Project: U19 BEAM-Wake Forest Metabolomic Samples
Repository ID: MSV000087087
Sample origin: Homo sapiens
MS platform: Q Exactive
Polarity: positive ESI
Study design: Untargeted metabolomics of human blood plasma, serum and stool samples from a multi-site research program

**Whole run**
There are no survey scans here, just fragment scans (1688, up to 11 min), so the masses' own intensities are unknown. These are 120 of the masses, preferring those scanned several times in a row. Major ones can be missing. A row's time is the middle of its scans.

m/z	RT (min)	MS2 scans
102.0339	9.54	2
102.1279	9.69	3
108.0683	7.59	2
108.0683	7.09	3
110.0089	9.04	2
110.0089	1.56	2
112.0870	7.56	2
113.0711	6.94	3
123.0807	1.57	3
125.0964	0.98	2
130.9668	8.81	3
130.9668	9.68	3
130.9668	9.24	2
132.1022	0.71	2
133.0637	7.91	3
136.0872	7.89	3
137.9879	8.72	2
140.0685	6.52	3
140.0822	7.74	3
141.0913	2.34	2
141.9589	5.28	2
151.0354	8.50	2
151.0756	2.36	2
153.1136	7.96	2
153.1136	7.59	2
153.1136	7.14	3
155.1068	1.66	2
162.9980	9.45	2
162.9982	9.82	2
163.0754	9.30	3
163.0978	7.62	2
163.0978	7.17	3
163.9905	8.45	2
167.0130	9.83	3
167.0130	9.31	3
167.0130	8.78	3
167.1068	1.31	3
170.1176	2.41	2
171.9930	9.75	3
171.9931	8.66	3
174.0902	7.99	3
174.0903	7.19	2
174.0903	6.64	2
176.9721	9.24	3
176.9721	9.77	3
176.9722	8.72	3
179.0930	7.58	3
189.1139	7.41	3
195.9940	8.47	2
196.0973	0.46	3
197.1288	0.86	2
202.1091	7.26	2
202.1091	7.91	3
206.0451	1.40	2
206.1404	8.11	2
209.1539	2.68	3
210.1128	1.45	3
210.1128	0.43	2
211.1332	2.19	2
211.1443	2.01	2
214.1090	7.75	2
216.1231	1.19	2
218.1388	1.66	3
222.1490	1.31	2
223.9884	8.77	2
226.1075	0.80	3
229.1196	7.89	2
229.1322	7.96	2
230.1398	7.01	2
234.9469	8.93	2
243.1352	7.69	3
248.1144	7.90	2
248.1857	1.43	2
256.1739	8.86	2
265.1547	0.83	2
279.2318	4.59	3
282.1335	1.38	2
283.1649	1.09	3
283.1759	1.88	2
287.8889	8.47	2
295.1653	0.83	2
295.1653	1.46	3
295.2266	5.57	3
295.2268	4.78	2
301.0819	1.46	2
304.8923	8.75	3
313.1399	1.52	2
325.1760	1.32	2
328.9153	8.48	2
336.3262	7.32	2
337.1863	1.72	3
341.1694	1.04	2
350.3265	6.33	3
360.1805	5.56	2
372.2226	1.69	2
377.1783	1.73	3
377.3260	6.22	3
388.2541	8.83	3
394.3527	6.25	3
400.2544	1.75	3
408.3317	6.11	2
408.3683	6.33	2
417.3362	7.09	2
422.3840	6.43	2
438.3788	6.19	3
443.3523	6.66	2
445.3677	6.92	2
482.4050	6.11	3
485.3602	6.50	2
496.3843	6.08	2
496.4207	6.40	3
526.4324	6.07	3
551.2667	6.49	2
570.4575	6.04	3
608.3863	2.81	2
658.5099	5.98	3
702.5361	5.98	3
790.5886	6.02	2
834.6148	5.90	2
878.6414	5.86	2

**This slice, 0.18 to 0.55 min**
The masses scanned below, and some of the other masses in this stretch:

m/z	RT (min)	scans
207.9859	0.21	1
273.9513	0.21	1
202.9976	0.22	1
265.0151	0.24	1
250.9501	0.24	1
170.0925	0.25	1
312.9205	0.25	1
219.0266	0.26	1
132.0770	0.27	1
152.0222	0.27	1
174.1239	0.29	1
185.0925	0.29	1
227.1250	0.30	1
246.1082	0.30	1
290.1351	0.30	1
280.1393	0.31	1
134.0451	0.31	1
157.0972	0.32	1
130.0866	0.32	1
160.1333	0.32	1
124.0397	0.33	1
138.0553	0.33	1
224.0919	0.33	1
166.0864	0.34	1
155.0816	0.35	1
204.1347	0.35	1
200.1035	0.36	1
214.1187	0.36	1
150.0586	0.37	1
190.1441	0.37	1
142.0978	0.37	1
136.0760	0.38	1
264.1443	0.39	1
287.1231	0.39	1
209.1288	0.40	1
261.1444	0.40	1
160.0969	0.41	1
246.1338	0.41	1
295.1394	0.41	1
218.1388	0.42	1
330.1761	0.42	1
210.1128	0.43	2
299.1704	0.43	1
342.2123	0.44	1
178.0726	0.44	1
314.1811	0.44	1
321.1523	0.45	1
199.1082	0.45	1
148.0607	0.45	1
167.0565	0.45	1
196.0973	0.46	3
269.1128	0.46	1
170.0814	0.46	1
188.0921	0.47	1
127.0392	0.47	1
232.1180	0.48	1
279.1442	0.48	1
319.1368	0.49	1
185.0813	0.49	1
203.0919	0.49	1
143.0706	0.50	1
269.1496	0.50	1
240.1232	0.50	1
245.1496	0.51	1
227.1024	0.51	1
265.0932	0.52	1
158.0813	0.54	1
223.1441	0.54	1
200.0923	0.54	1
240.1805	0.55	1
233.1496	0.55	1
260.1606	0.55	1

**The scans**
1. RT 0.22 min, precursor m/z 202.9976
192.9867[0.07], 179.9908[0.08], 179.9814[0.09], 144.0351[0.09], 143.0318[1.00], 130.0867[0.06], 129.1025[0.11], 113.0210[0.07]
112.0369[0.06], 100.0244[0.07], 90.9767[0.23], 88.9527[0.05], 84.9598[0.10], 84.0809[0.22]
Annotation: No formula scored well. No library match.

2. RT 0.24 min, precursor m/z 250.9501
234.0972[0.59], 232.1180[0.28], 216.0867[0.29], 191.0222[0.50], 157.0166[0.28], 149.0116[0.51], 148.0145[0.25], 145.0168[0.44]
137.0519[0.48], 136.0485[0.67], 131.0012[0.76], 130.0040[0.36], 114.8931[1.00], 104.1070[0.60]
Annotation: No formula scored well. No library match.

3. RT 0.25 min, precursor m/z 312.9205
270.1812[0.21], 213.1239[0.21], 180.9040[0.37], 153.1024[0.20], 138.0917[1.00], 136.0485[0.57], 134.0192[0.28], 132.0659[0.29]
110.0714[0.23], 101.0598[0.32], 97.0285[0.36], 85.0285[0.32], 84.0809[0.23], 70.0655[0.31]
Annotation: Fragments with one fitting formula: 110.0714 C5H8N3+, 101.0598 C5H9O2+, 97.0285 C5H5O2+, 85.0285 C4H5O2+, 84.0809 C5H10N+, 70.0655 C4H8N+. No formula scored well. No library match.

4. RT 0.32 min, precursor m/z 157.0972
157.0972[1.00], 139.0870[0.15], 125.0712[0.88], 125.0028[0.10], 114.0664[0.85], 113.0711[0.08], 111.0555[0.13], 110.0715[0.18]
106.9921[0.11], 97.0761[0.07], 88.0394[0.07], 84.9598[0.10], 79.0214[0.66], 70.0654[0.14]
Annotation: Ion C7H13N2O2+, likely [M+H]+ of C7H12N2O2; structure open.

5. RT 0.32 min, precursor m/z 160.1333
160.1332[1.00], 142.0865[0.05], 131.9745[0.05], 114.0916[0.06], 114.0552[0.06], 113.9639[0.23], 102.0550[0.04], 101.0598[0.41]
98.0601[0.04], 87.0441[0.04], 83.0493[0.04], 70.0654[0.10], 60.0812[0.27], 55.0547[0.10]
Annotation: Composition C8H18NO2+; not identified further. A better scan would help confirm this. (p = 0.97).
Peak formulas, by exact mass: m/z 55.0547 C4H7+; m/z 60.0812 C3H10N+; m/z 70.0654 C4H8N+ (C4H10O2 lost); m/z 83.0493 C5H7O+; m/z 87.0441 C4H7O2+ (C4H11N lost); m/z 98.0601 C5H8NO+; m/z 101.0598 C5H9O2+ (C3H9N lost); m/z 102.0550 C4H8NO2+ (C4H10 lost); m/z 114.0916 C6H12NO+ (C2H6O lost); m/z 160.1332 precursor

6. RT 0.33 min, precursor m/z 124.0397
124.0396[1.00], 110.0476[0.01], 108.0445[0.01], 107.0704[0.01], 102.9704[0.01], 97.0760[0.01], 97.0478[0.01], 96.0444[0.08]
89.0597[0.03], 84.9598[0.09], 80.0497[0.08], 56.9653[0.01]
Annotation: Composition C6H6NO2+; not identified further. May be an in-source fragment.

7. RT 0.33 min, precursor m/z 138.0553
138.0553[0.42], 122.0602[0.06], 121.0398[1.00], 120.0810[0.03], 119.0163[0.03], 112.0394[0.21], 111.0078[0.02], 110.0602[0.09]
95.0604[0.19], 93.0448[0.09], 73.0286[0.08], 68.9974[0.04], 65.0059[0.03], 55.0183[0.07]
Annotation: Tentative composition C7H8NO2+.

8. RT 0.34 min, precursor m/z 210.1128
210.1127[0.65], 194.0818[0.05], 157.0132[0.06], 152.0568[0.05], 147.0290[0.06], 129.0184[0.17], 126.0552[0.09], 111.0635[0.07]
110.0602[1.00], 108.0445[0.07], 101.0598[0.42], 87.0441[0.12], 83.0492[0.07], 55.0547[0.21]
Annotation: Ion C11H16NO3+, likely [M+H]+ of C11H15NO3; structure open. (p = 0.79).
Peak formulas, by exact mass: m/z 55.0547 C4H7+; m/z 83.0492 C5H7O+; m/z 87.0441 C4H7O2+; m/z 101.0598 C5H9O2+; m/z 108.0445 C6H6NO+; m/z 110.0602 C6H8NO+; m/z 126.0552 C6H8NO2+ (C5H8O lost); m/z 194.0818 C10H12NO3+ (CH4 lost); m/z 210.1127 precursor

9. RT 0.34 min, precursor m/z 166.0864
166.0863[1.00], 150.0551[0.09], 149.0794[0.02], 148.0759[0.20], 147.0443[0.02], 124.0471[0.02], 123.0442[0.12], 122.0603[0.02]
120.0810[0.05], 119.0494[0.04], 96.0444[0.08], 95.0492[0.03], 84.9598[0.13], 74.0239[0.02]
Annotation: Ion C9H12NO2+, likely [M+H]+ of C9H11NO2; structure open. (p = 0.73).
Peak formulas, by exact mass: m/z 74.0239 C2H4NO2+ (C7H8 lost); m/z 95.0492 C6H7O+ (C3H5NO lost); m/z 96.0444 C5H6NO+ (C4H6O lost); m/z 119.0494 C8H7O+ (CH5NO lost); m/z 120.0810 C8H10N+ (CH2O2 lost); m/z 122.0603 C7H8NO+ (C2H4O lost); m/z 123.0442 C7H7O2+ (C2H5N lost); m/z 148.0759 C9H10NO+ (H2O lost); m/z 150.0551 C8H8NO2+ (CH4 lost); m/z 166.0863 precursor

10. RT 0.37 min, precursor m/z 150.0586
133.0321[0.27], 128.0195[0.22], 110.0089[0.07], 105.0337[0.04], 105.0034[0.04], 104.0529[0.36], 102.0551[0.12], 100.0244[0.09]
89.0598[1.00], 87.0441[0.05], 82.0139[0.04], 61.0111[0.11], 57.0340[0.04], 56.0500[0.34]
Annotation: Tentatively Methionine, CSCCC(N)C(=O)O (C5H11NO2S, [M+H]+). (p = 0.55).
Structure candidates for C5H11NO2S [M+H]+, most likely first: Methionine, CSCCC(N)C(=O)O (55%); none of these (45%)
Peak formulas, by exact mass: m/z 56.0500 C3H6N+ (C2H6O2S lost); m/z 61.0111 C2H5S+ (C3H7NO2 lost); m/z 87.0441 C4H7O2+ (CH5NS lost); m/z 89.0598 C4H9O2+ (CH3NS lost); m/z 102.0551 C4H8NO2+ (CH4S lost); m/z 104.0529 C4H10NS+ (CH2O2 lost); m/z 133.0321 C5H9O2S+ (NH3 lost)

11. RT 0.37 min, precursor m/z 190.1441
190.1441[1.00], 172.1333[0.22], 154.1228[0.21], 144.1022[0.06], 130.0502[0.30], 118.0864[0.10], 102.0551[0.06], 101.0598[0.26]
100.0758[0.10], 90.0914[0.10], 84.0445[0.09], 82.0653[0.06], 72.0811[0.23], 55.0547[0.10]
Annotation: Ion C9H20NO3+, likely [M+H]+ of C9H19NO3; structure open. (p = 0.87).
Peak formulas, by exact mass: m/z 55.0547 C4H7+; m/z 72.0811 C4H10N+; m/z 82.0653 C5H8N+; m/z 84.0445 C4H6NO+; m/z 90.0914 C4H12NO+; m/z 100.0758 C5H10NO+ (C4H10O2 lost); m/z 101.0598 C5H9O2+ (C4H11NO lost); m/z 102.0551 C4H8NO2+ (C5H12O lost); m/z 118.0864 C5H12NO2+ (C4H8O lost); m/z 144.1022 C7H14NO2+ (C2H6O lost); m/z 154.1228 C9H16NO+ (2 H2O lost); m/z 172.1333 C9H18NO2+ (H2O lost); m/z 190.1441 precursor

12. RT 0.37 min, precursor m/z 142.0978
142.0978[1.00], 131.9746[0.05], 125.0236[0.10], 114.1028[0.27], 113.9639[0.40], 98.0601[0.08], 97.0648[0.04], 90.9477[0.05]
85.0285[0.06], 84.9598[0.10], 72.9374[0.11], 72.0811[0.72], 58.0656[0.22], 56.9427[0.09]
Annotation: Tentative composition C6H12N3O+. A better scan would help confirm this. (p = 0.62).
Structure candidates for C6H11N3O [M+H]+, most likely first: 2-imino-1,5,5-trimethylimidazolidin-4-one, CN1C(=N)NC(=O)C1(C)C (17%); none of these (83%)
Peak formulas, by exact mass: m/z 58.0656 C3H8N+ (C3H4N2O lost); m/z 72.0811 C4H10N+ (C2H2N2O lost); m/z 98.0601 C5H8NO+ (CH4N2 lost); m/z 114.1028 C5H12N3+ (CO lost); m/z 142.0978 precursor

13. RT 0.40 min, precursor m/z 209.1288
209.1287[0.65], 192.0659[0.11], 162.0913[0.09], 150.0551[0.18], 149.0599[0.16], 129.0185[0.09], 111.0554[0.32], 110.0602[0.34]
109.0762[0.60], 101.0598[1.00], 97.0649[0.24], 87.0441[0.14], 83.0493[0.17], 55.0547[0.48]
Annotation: Tentative composition C11H17N2O2+. (p = 0.81).
Peak formulas, by exact mass: m/z 55.0547 C4H7+; m/z 83.0493 C5H7O+; m/z 87.0441 C4H7O2+; m/z 97.0649 C6H9O+; m/z 101.0598 C5H9O2+; m/z 109.0762 C6H9N2+; m/z 110.0602 C6H8NO+ (C5H9NO lost); m/z 111.0554 C5H7N2O+ (C6H10O lost); m/z 149.0599 C9H9O2+ (C2H8N2 lost); m/z 150.0551 C8H8NO2+ (C3H9N lost); m/z 162.0913 C10H12NO+ (CH5NO lost); m/z 209.1287 precursor

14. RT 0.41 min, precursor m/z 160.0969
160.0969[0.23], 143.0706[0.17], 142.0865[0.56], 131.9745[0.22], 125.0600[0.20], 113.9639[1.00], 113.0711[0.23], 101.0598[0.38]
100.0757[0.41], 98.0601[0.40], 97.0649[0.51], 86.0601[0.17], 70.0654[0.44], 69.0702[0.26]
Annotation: Ion C7H14NO3+, likely [M+H]+ of C7H13NO3; structure open. (p = 0.79).
Peak formulas, by exact mass: m/z 69.0702 C5H9+ (C2H5NO3 lost); m/z 70.0654 C4H8N+ (C3H6O3 lost); m/z 86.0601 C4H8NO+ (C3H6O2 lost); m/z 97.0649 C6H9O+ (CH5NO2 lost); m/z 98.0601 C5H8NO+ (C2H6O2 lost); m/z 100.0757 C5H10NO+ (C2H4O2 lost); m/z 101.0598 C5H9O2+ (C2H5NO lost); m/z 125.0600 C7H9O2+ (H2O + NH3 lost); m/z 142.0865 C7H12NO2+ (H2O lost); m/z 143.0706 C7H11O3+ (NH3 lost); m/z 160.0969 precursor

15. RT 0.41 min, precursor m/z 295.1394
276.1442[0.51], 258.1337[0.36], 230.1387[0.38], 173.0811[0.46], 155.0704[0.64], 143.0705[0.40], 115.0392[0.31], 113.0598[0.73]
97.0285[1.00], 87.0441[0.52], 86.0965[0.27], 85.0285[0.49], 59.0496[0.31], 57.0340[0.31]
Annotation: Fragments with one fitting formula: 173.0811 C8H13O4+, 143.0705 C7H11O3+, 115.0392 C5H7O3+, 113.0598 C6H9O2+, 87.0441 C4H7O2+, 86.0965 C5H12N+, 85.0285 C4H5O2+, 59.0496 C3H7O+, 57.0340 C3H5O+. No formula scored well. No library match.

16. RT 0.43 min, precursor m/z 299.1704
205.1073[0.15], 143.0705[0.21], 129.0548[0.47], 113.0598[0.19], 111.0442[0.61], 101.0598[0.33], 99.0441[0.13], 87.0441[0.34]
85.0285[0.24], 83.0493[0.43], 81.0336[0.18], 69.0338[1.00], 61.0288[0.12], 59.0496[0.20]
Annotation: Tentative composition C12H27O8+. (p = 0.78).
Peak formulas, by exact mass: m/z 59.0496 C3H7O+; m/z 61.0288 C2H5O2+; m/z 69.0338 C4H5O+; m/z 81.0336 C5H5O+; m/z 83.0493 C5H7O+; m/z 85.0285 C4H5O2+; m/z 87.0441 C4H7O2+; m/z 99.0441 C5H7O2+; m/z 101.0598 C5H9O2+; m/z 111.0442 C6H7O2+; m/z 113.0598 C6H9O2+; m/z 129.0548 C6H9O3+; m/z 143.0705 C7H11O3+; m/z 205.1073 C9H17O5+

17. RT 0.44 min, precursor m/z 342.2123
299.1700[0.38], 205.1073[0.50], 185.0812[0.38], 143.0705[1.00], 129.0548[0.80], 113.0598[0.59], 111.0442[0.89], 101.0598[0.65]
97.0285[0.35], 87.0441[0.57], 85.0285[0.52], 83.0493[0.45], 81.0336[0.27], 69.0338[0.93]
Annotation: Tentative composition C14H32NO8+. This spectrum alone may not be enough to confirm it. (p = 0.57).
Peak formulas, by exact mass: m/z 69.0338 C4H5O+; m/z 81.0336 C5H5O+; m/z 83.0493 C5H7O+; m/z 85.0285 C4H5O2+; m/z 87.0441 C4H7O2+; m/z 97.0285 C5H5O2+; m/z 101.0598 C5H9O2+; m/z 111.0442 C6H7O2+; m/z 113.0598 C6H9O2+; m/z 129.0548 C6H9O3+; m/z 143.0705 C7H11O3+; m/z 185.0812 C9H13O4+; m/z 299.1700 C12H27O8+ (C2H5N lost)

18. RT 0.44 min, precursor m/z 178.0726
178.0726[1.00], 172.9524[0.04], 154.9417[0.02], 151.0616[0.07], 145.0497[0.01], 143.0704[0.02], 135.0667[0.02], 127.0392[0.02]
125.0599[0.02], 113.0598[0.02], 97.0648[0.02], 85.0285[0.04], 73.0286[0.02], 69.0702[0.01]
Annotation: Neutral losses: HCN to 151.0616, HNCO to 135.0667. Fragments with one fitting formula: 151.0616 C6H7N4O+, 145.0497 C6H9O4+, 135.0667 C6H7N4+, 125.0599 C7H9O2+, 113.0598 C6H9O2+, 97.0648 C6H9O+, 85.0285 C4H5O2+, 73.0286 C3H5O2+, 69.0702 C5H9+. No formula scored well. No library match.

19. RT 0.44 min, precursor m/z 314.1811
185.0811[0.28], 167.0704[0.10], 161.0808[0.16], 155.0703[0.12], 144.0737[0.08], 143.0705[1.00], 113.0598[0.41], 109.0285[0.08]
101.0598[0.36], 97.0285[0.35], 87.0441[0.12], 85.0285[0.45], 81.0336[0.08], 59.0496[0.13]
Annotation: Ion C12H28NO8+, likely [M+NH4]+ of C12H24O8; structure open. (p = 0.81).
Peak formulas, by exact mass: m/z 59.0496 C3H7O+; m/z 81.0336 C5H5O+; m/z 85.0285 C4H5O2+; m/z 87.0441 C4H7O2+; m/z 97.0285 C5H5O2+; m/z 101.0598 C5H9O2+; m/z 109.0285 C6H5O2+; m/z 113.0598 C6H9O2+; m/z 143.0705 C7H11O3+; m/z 155.0703 C8H11O3+; m/z 161.0808 C7H13O4+; m/z 167.0704 C9H11O3+; m/z 185.0811 C9H13O4+

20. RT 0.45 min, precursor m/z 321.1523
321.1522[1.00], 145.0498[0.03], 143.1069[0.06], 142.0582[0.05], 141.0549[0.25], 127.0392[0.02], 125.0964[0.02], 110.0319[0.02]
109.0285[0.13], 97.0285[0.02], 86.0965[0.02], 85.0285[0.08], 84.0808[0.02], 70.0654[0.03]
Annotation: Fragments with one fitting formula: 143.1069 C8H15O2+, 141.0549 C7H9O3+, 127.0392 C6H7O3+, 125.0964 C8H13O+, 109.0285 C6H5O2+, 97.0285 C5H5O2+, 86.0965 C5H12N+, 85.0285 C4H5O2+, 84.0808 C5H10N+, 70.0654 C4H8N+. No formula scored well. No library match.

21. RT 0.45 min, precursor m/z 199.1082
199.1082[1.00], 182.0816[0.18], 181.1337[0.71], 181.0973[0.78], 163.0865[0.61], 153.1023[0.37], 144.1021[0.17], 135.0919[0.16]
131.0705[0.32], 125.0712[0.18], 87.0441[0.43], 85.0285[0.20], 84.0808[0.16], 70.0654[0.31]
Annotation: Ion C9H15N2O3+, likely [M+H]+ of C9H14N2O3; structure open. (p = 0.86).
Structure candidates for C9H14N2O3 [M+H]+, most likely first: 2-Methyl-3-(2',3',4'-trihydroxybutyl)pyrazine, Cc1nccnc1CC(O)C(O)CO (8%); 4-(6-methylpyrazin-2-yl)butane-1,2,3-triol, Cc1cncc(CC(O)C(O)CO)n1 (4%); none of these (88%)
Peak formulas, by exact mass: m/z 70.0654 C4H8N+; m/z 84.0808 C5H10N+; m/z 85.0285 C4H5O2+; m/z 87.0441 C4H7O2+; m/z 125.0712 C6H9N2O+ (C3H6O2 lost); m/z 131.0705 C6H11O3+ (C3H4N2 lost); m/z 135.0919 C8H11N2+ (CH2O2 + H2O lost); m/z 144.1021 C7H14NO2+ (C2HNO lost); m/z 153.1023 C8H13N2O+ (CH2O2 lost); m/z 163.0865 C9H11N2O+ (2 H2O lost); m/z 181.0973 C9H13N2O2+ (H2O lost); m/z 182.0816 C9H12NO3+ (NH3 lost); m/z 199.1082 precursor

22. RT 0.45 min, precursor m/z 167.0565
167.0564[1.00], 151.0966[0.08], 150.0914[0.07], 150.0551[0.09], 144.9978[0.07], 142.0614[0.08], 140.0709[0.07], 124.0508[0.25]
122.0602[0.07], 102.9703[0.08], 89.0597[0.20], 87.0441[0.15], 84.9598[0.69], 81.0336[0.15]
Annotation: Composition C6H7N4O2+; not identified further. A better scan would help confirm this.

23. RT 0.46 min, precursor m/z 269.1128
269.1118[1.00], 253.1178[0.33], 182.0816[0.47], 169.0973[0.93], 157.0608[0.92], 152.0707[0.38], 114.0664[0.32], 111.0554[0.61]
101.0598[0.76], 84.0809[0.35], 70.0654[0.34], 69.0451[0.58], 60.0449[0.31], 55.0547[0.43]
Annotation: Likely Ser-Tyr, NC(CO)C(=O)NC(Cc1ccc(O)cc1)C(=O)O or a close isomer (C12H16N2O5, [M+H]+). (p = 0.74). Class: Carboxylic acids and derivatives.
Structure candidates for C12H16N2O5 [M+H]+, most likely first: Ser-Tyr, NC(CO)C(=O)NC(Cc1ccc(O)cc1)C(=O)O (10%); none of these (90%)
Peak formulas, by exact mass: m/z 55.0547 C4H7+; m/z 60.0449 C2H6NO+; m/z 69.0451 C3H5N2+; m/z 70.0654 C4H8N+; m/z 84.0809 C5H10N+; m/z 101.0598 C5H9O2+; m/z 111.0554 C5H7N2O+; m/z 152.0707 C8H10NO2+; m/z 157.0608 C6H9N2O3+; m/z 169.0973 C8H13N2O2+; m/z 182.0816 C9H12NO3+ (C3H5NO2 lost); m/z 269.1118 precursor

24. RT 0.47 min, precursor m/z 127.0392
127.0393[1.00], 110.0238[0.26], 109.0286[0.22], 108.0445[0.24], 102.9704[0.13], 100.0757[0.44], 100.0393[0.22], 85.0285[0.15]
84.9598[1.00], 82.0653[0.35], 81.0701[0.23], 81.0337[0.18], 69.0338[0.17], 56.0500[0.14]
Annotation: Tentative composition C6H7O3+. A better scan would help confirm this. Much of the strong signal is not assigned to this ion.

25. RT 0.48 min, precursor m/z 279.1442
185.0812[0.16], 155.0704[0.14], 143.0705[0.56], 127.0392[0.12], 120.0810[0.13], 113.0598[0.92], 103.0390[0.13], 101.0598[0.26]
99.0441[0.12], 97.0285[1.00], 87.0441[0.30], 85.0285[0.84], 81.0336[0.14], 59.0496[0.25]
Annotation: Comes out with scan 19, and the two masses fit one molecule, C12H24O8, as [M+NH4]+ there and [M+H-H2O]+ here. From this scan alone: Ranked ion formulas (unconfirmed): C12H23O7+, score 0.82. Top candidate: [M+H]+ of C12H22O7. If C12H23O7+: fragments: 185.0812 C9H13O4+, 143.0705 C7H11O3+, 127.0392 C6H7O3+, 113.0598 C6H9O2+, 103.0390 C4H7O3+, 101.0598 C5H9O2+, 99.0441 C5H7O2+, 97.0285 C5H5O2+, 87.0441 C4H7O2+, 85.0285 C4H5O2+, 81.0336 C5H5O+, 59.0496 C3H7O+. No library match.

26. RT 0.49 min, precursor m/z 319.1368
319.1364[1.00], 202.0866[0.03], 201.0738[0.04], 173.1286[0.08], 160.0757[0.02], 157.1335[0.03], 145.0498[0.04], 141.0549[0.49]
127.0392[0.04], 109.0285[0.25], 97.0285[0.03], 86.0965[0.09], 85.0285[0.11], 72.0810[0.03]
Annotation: Elutes with scan 19, and together they fit one molecule, C12H24O8, as [M+NH4]+ there and [M+Na]+ here. Going by this scan only: Fragments with one fitting formula: 173.1286 C8H17N2O2+, 157.1335 C8H17N2O+, 141.0549 C7H9O3+, 127.0392 C6H7O3+, 109.0285 C6H5O2+, 97.0285 C5H5O2+, 86.0965 C5H12N+, 85.0285 C4H5O2+, 72.0810 C4H10N+. No formula scored well. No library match.

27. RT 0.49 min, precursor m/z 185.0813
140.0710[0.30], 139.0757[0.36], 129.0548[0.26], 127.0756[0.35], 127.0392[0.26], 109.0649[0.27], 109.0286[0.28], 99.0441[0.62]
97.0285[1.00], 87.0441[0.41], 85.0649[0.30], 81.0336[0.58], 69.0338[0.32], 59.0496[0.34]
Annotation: Neutral losses: CH2O2 to 139.0757. Fragments with one fitting formula: 140.0710 C7H10NO2+, 139.0757 C8H11O2+, 129.0548 C6H9O3+, 127.0756 C7H11O2+, 127.0392 C6H7O3+, 109.0649 C7H9O+, 109.0286 C6H5O2+, 99.0441 C5H7O2+, 97.0285 C5H5O2+, 87.0441 C4H7O2+, 85.0649 C5H9O+, 81.0336 C5H5O+, 69.0338 C4H5O+, 59.0496 C3H7O+. No formula scored well. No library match.

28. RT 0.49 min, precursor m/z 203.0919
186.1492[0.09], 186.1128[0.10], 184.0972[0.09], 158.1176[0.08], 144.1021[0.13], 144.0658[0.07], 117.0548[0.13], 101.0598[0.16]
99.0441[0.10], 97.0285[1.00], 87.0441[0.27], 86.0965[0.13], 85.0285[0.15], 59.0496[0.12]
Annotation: Fragments with one fitting formula: 144.0658 C6H10NO3+, 117.0548 C5H9O3+, 101.0598 C5H9O2+, 99.0441 C5H7O2+, 97.0285 C5H5O2+, 87.0441 C4H7O2+, 85.0285 C4H5O2+, 59.0496 C3H7O+. No formula scored well. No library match.

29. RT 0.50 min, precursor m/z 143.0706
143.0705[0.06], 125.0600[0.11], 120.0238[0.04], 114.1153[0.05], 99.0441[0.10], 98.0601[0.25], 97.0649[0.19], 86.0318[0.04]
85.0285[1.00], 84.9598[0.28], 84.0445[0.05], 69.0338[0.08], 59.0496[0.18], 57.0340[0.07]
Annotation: Composition C7H11O3+; not identified further. (p = 0.99).
Peak formulas, by exact mass: m/z 57.0340 C3H5O+ (C4H6O2 lost); m/z 59.0496 C3H7O+ (C4H4O2 lost); m/z 69.0338 C4H5O+ (C3H6O2 lost); m/z 85.0285 C4H5O2+ (C3H6O lost); m/z 97.0649 C6H9O+ (CH2O2 lost); m/z 99.0441 C5H7O2+ (C2H4O lost); m/z 125.0600 C7H9O2+ (H2O lost); m/z 143.0705 precursor

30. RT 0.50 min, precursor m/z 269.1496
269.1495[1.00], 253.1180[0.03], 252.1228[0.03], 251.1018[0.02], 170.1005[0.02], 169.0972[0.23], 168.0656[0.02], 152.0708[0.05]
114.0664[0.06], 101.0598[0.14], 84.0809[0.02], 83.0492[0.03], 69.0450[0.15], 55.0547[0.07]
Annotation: Ion C13H21N2O4+, likely [M+H]+ of C13H20N2O4; structure open. A better scan would help confirm this. (p = 0.74).
Peak formulas, by exact mass: m/z 55.0547 C4H7+; m/z 69.0450 C3H5N2+; m/z 83.0492 C5H7O+; m/z 84.0809 C5H10N+; m/z 101.0598 C5H9O2+; m/z 152.0708 C8H10NO2+; m/z 168.0656 C8H10NO3+; m/z 169.0972 C8H13N2O2+; m/z 252.1228 C13H18NO4+ (NH3 lost); m/z 253.1180 C12H17N2O4+ (CH4 lost); m/z 269.1495 precursor

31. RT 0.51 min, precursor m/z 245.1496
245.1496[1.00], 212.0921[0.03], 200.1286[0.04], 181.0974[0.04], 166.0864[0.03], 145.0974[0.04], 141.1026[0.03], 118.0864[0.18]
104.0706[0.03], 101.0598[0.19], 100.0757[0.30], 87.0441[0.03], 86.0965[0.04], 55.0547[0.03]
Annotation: Composition C11H21N2O4+; not identified further. (p = 0.99). Class: Carboxylic acids and derivatives.
Peak formulas, by exact mass: m/z 55.0547 C4H7+; m/z 86.0965 C5H12N+; m/z 87.0441 C4H7O2+; m/z 100.0757 C5H10NO+; m/z 101.0598 C5H9O2+; m/z 104.0706 C4H10NO2+; m/z 118.0864 C5H12NO2+; m/z 141.1026 C7H13N2O+; m/z 145.0974 C6H13N2O2+; m/z 166.0864 C9H12NO2+; m/z 181.0974 C9H13N2O2+; m/z 200.1286 C10H18NO3+ (CH3NO lost); m/z 245.1496 precursor

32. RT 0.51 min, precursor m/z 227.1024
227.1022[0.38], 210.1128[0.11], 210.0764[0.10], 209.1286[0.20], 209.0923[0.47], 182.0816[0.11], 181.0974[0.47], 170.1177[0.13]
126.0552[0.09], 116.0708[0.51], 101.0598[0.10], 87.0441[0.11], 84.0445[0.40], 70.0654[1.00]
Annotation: Likely Cyclo(Pro-Glu), O=C(O)CCC1NC(=O)C2CCCN2C1=O or a close isomer (C10H14N2O4, [M+H]+). (p = 0.73). Class: Carboxylic acids and derivatives.
Peak formulas, by exact mass: m/z 70.0654 C4H8N+; m/z 84.0445 C4H6NO+; m/z 87.0441 C4H7O2+; m/z 101.0598 C5H9O2+; m/z 116.0708 C5H10NO2+; m/z 126.0552 C6H8NO2+; m/z 181.0974 C9H13N2O2+ (CH2O2 lost); m/z 182.0816 C9H12NO3+ (CH3NO lost); m/z 209.0923 C10H13N2O3+ (H2O lost); m/z 210.0764 C10H12NO4+ (NH3 lost); m/z 227.1022 precursor

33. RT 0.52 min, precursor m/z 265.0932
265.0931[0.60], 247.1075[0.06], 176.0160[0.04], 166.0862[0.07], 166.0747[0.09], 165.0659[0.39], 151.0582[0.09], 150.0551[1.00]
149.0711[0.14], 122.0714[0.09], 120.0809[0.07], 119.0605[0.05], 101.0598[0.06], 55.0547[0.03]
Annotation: Tentative composition C11H13N4O4+. (p = 0.63).
Peak formulas, by exact mass: m/z 101.0598 C5H9O2+; m/z 119.0605 C7H7N2+; m/z 120.0809 C8H10N+; m/z 122.0714 C6H8N3+; m/z 149.0711 C8H9N2O+; m/z 150.0551 C8H8NO2+; m/z 165.0659 C8H9N2O2+; m/z 166.0862 C9H12NO2+ (C2HN3O2 lost); m/z 265.0931 precursor

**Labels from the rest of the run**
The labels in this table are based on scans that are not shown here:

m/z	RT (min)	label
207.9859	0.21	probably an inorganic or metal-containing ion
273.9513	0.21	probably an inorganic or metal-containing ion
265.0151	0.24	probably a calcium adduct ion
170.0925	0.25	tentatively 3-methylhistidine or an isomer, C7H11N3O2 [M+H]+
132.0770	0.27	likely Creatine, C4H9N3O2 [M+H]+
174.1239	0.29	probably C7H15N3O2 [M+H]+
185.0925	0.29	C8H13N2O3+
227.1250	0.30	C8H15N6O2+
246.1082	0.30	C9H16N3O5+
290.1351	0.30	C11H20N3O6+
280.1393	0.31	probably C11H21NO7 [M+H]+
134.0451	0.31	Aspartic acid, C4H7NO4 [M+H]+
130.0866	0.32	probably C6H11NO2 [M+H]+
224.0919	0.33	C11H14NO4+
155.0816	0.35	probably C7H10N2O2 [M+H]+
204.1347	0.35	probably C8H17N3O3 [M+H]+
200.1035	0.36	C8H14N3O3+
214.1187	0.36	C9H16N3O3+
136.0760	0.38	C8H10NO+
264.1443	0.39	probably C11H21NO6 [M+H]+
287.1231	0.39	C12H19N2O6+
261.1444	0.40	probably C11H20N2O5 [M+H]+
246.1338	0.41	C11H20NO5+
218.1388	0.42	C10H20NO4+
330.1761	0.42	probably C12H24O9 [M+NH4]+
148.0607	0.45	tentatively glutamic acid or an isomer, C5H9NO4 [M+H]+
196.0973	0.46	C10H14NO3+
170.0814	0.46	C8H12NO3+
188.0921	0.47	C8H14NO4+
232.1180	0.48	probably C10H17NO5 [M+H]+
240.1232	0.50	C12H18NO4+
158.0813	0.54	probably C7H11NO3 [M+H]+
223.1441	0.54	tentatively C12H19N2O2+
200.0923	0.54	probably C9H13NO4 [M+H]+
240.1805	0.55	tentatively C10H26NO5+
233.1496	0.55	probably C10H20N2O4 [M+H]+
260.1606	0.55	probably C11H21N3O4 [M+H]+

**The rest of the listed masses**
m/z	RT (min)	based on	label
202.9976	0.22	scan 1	unknown
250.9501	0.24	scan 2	unknown
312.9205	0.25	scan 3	unknown
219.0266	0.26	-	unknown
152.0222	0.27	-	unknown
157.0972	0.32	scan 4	probably C7H12N2O2 [M+H]+
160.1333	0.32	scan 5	probably C8H18NO2+
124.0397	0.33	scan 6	probably C6H6NO2+
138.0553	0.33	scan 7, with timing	probably [M+H-NH3]+ of the molecule that gives 155.0816 (C7H10N2O2)
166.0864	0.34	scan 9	probably C9H11NO2 [M+H]+
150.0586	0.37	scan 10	tentatively Methionine, C5H11NO2S [M+H]+
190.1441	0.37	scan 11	probably C9H19NO3 [M+H]+
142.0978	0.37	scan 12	tentatively C6H12N3O+
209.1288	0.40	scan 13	tentatively C11H17N2O2+
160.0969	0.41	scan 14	probably C7H13NO3 [M+H]+
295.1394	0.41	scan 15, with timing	probably [M+H-H2O]+ of the molecule that gives 330.1761 (C12H24O9)
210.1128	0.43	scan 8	probably C11H15NO3 [M+H]+
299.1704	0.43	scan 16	tentatively C12H27O8+
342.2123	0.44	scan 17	tentatively C14H32NO8+
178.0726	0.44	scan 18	unknown
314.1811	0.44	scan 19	probably C12H24O8 [M+NH4]+
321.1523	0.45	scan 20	unknown
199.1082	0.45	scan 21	probably C9H14N2O3 [M+H]+
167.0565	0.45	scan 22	probably C6H7N4O2+
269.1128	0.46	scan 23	likely Ser-Tyr or an isomer, C12H16N2O5 [M+H]+
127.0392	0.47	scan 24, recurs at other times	tentatively C6H7O3+ (the spectrum may be mixed) (perhaps background, or a peak's tail)
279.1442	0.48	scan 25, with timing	probably [M+H-H2O]+ of the molecule that gives 314.1811 (C12H24O8)
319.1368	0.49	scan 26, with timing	probably [M+Na]+ of the molecule that gives 314.1811 (C12H24O8)
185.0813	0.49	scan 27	unknown
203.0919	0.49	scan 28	unknown
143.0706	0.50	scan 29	C7H11O3+
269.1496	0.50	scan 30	probably C13H20N2O4 [M+H]+
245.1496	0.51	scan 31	C11H21N2O4+
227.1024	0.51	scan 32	likely Cyclo(Pro-Glu) or an isomer, C10H14N2O4 [M+H]+
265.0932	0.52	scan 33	tentatively C11H13N4O4+

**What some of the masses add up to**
- At 0.35 min, 2 masses probably come from one molecule, C7H10N2O2: 155.0816 [M+H]+ and 138.0553 [M+H-NH3]+.
- At 0.42 min, 2 masses probably come from one molecule, C12H24O9: 330.1761 [M+NH4]+ and 295.1394 [M+H-H2O]+.
- At 0.44 min, 3 masses probably come from one molecule, C12H24O8: 314.1811 [M+NH4]+, 319.1368 [M+Na]+ and 279.1442 [M+H-H2O]+.